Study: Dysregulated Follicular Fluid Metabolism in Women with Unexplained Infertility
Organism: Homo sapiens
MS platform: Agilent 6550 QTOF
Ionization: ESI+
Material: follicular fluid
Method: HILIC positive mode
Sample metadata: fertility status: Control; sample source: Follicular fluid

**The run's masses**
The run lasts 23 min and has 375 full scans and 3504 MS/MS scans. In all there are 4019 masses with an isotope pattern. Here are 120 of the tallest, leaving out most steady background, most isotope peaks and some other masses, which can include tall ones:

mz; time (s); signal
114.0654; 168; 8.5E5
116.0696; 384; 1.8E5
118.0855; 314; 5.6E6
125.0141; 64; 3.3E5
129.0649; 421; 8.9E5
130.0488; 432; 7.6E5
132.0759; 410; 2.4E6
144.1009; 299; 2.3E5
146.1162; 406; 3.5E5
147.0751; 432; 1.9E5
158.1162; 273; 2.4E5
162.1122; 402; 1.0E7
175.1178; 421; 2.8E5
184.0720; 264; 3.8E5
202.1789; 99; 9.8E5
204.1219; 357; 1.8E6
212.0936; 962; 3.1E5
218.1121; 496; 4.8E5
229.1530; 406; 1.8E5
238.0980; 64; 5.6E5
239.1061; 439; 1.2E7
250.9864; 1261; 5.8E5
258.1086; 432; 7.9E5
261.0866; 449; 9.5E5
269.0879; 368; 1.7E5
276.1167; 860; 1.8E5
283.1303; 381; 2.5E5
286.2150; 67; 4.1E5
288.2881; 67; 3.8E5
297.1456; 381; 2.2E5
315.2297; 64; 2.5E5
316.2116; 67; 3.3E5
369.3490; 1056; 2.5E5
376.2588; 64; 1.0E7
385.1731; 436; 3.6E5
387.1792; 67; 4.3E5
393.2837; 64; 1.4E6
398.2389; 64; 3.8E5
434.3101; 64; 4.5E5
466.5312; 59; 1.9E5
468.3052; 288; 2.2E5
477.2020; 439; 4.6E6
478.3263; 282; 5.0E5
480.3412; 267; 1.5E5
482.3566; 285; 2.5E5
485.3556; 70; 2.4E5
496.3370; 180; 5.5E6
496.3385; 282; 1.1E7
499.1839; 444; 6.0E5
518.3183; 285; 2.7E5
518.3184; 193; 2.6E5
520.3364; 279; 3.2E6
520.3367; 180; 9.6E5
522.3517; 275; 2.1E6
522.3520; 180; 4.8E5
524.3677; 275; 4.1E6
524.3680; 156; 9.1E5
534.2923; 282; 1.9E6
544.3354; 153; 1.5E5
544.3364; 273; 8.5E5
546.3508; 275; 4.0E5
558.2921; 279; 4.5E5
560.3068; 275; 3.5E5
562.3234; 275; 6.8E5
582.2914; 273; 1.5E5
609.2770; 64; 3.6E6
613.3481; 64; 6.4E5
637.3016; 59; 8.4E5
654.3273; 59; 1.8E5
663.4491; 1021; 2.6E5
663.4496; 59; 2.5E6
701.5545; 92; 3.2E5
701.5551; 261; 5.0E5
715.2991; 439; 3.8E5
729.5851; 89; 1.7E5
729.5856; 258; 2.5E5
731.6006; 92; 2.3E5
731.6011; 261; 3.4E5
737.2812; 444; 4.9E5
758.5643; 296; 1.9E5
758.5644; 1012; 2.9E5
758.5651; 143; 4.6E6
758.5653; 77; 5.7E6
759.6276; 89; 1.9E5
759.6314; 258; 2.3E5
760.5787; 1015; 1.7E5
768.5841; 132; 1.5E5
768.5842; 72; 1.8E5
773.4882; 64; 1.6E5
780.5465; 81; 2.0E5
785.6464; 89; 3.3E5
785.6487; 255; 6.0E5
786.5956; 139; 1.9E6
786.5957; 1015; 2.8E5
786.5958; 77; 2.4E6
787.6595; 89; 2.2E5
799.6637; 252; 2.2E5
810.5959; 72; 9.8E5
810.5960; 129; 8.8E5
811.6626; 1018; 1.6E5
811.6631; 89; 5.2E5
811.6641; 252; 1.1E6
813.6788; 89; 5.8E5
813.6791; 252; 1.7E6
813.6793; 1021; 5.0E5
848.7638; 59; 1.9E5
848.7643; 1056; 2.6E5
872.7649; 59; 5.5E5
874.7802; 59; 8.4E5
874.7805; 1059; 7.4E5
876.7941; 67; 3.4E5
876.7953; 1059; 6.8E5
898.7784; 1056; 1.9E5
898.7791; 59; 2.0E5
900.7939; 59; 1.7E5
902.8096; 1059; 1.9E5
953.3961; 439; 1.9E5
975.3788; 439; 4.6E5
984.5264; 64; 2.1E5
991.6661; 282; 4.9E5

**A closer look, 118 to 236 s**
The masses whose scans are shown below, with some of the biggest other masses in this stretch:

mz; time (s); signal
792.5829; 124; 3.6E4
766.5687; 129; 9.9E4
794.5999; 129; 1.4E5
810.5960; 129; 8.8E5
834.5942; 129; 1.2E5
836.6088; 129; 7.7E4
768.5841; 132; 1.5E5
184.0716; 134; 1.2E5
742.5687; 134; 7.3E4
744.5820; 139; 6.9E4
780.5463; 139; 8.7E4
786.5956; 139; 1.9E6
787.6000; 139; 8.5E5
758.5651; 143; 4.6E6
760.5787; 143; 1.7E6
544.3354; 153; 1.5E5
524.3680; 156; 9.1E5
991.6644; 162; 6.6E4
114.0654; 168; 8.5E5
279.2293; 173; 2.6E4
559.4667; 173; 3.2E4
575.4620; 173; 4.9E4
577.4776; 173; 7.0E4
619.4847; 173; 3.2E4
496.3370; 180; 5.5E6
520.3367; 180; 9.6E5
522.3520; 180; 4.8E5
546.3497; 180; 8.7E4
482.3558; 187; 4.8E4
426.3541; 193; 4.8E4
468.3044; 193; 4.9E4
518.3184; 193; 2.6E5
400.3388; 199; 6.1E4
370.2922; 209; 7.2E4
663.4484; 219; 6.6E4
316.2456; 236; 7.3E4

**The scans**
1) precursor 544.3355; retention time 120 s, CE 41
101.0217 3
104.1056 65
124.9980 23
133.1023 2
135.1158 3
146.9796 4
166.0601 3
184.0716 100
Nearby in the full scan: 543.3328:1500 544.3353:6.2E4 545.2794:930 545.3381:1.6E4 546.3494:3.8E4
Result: The ion is C26H52NNaO7P+. This ion alone may not settle the call. Estimated probability 0.92.
Peaks: 104.1056 = C5H14NO+

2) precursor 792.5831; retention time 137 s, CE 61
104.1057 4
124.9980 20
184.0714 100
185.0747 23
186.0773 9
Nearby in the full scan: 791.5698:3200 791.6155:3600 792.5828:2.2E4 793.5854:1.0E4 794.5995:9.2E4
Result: Likely formula C46H82NO7P ([M+H]+, ion C46H83NO7P+). Estimated probability 0.87. Class: Glycerophospholipids.
Peaks: 124.9980 = C2H6O4P+ | 184.0714 = C5H15NO4P+

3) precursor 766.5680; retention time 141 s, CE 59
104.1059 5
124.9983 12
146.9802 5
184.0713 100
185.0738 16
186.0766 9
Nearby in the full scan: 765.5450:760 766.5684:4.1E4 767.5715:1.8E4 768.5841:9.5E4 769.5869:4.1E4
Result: The ion is C44H81NO7P+. Estimated probability 1.00.
Peaks: 104.1059 = C5H14NO+ | 124.9983 = C2H6O4P+ | 184.0713 = C5H15NO4P+

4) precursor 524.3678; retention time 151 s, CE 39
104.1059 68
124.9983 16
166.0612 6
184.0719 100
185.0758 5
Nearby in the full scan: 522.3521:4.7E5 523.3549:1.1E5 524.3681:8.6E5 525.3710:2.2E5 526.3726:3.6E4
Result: Level 3: LPC 18:0 | C26H54NO7P | [M+H]+.
Peaks: 104.1059 = C5H14NO+ | 124.9983 = C2H6O4P+ | 166.0612 = C5H13NO3P+ | 184.0719 = C5H15NO4P+

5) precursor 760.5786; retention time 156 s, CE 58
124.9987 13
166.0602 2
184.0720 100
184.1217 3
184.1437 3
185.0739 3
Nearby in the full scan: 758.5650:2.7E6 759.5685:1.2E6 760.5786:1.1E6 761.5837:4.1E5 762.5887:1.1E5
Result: Level 3: PC 34:1 | C42H82NO8P | [M+H]+. Only the total of carbons and double bonds is known.
Peaks: 124.9987 = C2H6O4P+ | 184.0720 = C5H15NO4P+

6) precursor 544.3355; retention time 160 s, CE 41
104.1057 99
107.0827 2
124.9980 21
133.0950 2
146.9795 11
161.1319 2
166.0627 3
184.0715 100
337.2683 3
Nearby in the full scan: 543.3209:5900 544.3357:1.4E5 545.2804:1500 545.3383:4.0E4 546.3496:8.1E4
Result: The ion is C26H52NNaO7P+. This ion alone may not settle the call. Estimated probability 0.93.
Peaks: 104.1057 = C5H14NO+ | 146.9795 = C2H5NaO4P+

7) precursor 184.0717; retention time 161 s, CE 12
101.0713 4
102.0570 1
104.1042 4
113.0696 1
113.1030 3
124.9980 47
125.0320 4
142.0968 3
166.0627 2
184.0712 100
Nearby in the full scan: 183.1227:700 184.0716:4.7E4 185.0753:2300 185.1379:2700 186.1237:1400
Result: This mass peaks at the same time as that of scan 3, which has this ion among its fragments, so it may be a piece formed before the scan. Going by this scan only: The ion is C5H15NO4P+. Possibly formed in the source. Estimated probability 0.97.
Peaks: 124.9980 = C2H6O4P+ (C3H9N lost) | 184.0712 = C5H15NO4P+ precursor

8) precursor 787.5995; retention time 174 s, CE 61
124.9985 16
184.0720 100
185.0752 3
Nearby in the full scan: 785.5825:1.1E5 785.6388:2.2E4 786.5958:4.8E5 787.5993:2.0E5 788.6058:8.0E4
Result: The ion is C44H85NO8P+. The selected precursor is its M+1 isotope peak. Estimated probability 0.96.

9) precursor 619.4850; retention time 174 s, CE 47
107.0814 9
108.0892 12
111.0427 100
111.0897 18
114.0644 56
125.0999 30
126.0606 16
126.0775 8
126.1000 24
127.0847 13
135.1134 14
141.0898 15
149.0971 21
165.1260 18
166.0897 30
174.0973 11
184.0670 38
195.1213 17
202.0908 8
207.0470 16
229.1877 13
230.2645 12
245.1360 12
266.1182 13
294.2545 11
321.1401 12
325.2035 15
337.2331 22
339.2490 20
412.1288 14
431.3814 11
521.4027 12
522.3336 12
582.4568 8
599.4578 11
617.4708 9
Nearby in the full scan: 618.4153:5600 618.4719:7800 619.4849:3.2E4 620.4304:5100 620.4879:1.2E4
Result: By mass alone: 165.1260 C11H17O+, 141.0898 C8H13O2+, 111.0427 C6H7O2+.

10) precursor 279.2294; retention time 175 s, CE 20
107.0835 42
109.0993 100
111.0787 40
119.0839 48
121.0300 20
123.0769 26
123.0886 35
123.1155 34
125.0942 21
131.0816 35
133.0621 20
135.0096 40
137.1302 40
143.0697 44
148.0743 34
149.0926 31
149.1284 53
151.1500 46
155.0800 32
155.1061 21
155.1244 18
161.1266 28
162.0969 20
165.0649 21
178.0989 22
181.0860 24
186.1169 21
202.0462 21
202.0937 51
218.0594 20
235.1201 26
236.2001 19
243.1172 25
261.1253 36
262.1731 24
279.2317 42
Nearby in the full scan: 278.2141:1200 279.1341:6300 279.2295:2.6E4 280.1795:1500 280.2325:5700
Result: The ion is C18H31O2+.

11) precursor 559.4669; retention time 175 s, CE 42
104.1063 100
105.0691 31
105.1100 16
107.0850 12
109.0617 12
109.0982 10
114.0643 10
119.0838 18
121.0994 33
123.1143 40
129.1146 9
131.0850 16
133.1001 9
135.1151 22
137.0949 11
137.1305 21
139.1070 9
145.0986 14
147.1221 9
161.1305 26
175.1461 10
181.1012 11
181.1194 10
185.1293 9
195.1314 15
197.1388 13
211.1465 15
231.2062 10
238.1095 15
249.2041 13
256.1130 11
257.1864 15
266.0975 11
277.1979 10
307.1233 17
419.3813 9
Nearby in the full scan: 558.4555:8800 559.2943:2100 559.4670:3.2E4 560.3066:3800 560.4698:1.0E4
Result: By mass alone: 161.1305 C12H17+, 147.1221 C5H15N4O+, 137.0949 C9H13O+, 135.1151 C10H15+, 133.1001 C10H13+, 107.0850 C8H11+, 105.0691 C8H9+, 104.1063 C5H14NO+. Commonly read as 104.1063 (choline), though other structures fit.

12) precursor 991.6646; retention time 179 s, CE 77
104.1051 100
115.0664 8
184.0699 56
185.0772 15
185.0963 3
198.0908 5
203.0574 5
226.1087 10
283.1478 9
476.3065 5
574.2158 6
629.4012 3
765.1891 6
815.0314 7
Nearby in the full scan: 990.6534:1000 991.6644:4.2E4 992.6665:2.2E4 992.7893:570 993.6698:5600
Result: Ion formula probably C48H101N2O14P2+. This ion alone may not settle the call. Estimated probability 0.84.
Peaks: 104.1051 = C5H14NO+ | 203.0574 = C5H17O4P2+ | 283.1478 = C10H23N2O7+

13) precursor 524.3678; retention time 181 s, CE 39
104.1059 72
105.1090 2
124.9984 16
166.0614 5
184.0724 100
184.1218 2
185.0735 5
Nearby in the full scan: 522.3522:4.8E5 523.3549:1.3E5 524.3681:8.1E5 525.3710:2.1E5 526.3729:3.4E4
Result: [M+H]+ of LPC 18:0, C26H54NO7P (rule-based lipid annotation).
Peaks: 104.1059 = C5H14NO+ | 124.9984 = C2H6O4P+ | 166.0614 = C5H13NO3P+ | 184.0724 = C5H15NO4P+

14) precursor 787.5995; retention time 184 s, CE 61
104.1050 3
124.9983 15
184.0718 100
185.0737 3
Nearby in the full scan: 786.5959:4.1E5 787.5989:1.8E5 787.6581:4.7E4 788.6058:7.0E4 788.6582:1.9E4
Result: The ion is C44H85NO8P+. Estimated probability 0.94. Class: Glycerophospholipids. The selected precursor is its M+1 isotope peak.

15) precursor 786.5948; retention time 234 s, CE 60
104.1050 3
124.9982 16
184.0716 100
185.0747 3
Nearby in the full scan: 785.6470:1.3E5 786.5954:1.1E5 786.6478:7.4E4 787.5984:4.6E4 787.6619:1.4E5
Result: PC 36:2, C44H84NO8P, [M+H]+; phosphatidylcholine by its class-specific fragments. Sum composition; the individual chains are not resolved.
Peaks: 124.9982 = C2H6O4P+ | 184.0716 = C5H15NO4P+

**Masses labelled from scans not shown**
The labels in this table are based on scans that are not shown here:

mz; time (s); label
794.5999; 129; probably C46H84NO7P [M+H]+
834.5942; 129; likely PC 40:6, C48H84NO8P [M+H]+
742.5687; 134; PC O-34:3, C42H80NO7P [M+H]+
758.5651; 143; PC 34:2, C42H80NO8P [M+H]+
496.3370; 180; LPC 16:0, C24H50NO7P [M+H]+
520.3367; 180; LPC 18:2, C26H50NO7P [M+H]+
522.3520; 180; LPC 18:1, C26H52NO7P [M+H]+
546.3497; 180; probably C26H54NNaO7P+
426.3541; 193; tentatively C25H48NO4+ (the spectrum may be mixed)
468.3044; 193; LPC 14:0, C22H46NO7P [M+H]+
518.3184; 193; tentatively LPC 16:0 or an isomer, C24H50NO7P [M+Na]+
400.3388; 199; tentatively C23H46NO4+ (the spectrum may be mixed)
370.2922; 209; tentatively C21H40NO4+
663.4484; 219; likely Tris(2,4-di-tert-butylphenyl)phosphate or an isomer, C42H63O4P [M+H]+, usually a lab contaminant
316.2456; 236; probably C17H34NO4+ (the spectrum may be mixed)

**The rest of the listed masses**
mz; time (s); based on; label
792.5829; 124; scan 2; probably C46H82NO7P [M+H]+
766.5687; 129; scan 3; C44H81NO7P+
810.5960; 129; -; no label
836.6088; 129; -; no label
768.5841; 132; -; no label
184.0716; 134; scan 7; probably C5H15NO4P+
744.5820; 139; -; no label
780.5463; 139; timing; probably [M+Na]+ of the molecule that gives 758.5651 (PC 34:2)
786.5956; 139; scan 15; PC 36:2, C44H84NO8P [M+H]+
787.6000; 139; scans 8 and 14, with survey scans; probably an isotope peak of 786.5956
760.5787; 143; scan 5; PC 34:1, C42H82NO8P [M+H]+
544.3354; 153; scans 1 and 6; probably C26H52NNaO7P+
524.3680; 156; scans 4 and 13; LPC 18:0, C26H54NO7P [M+H]+
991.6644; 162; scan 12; tentatively C48H101N2O14P2+
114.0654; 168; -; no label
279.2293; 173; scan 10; probably C18H31O2+
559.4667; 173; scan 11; no label
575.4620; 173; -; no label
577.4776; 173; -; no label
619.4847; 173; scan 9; no label
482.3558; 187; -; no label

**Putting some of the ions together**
- At 143 s, 2 masses probably come from one molecule, PC 34:2 (C42H80NO8P): 758.5651 [M+H]+ and 780.5463 [M+Na]+.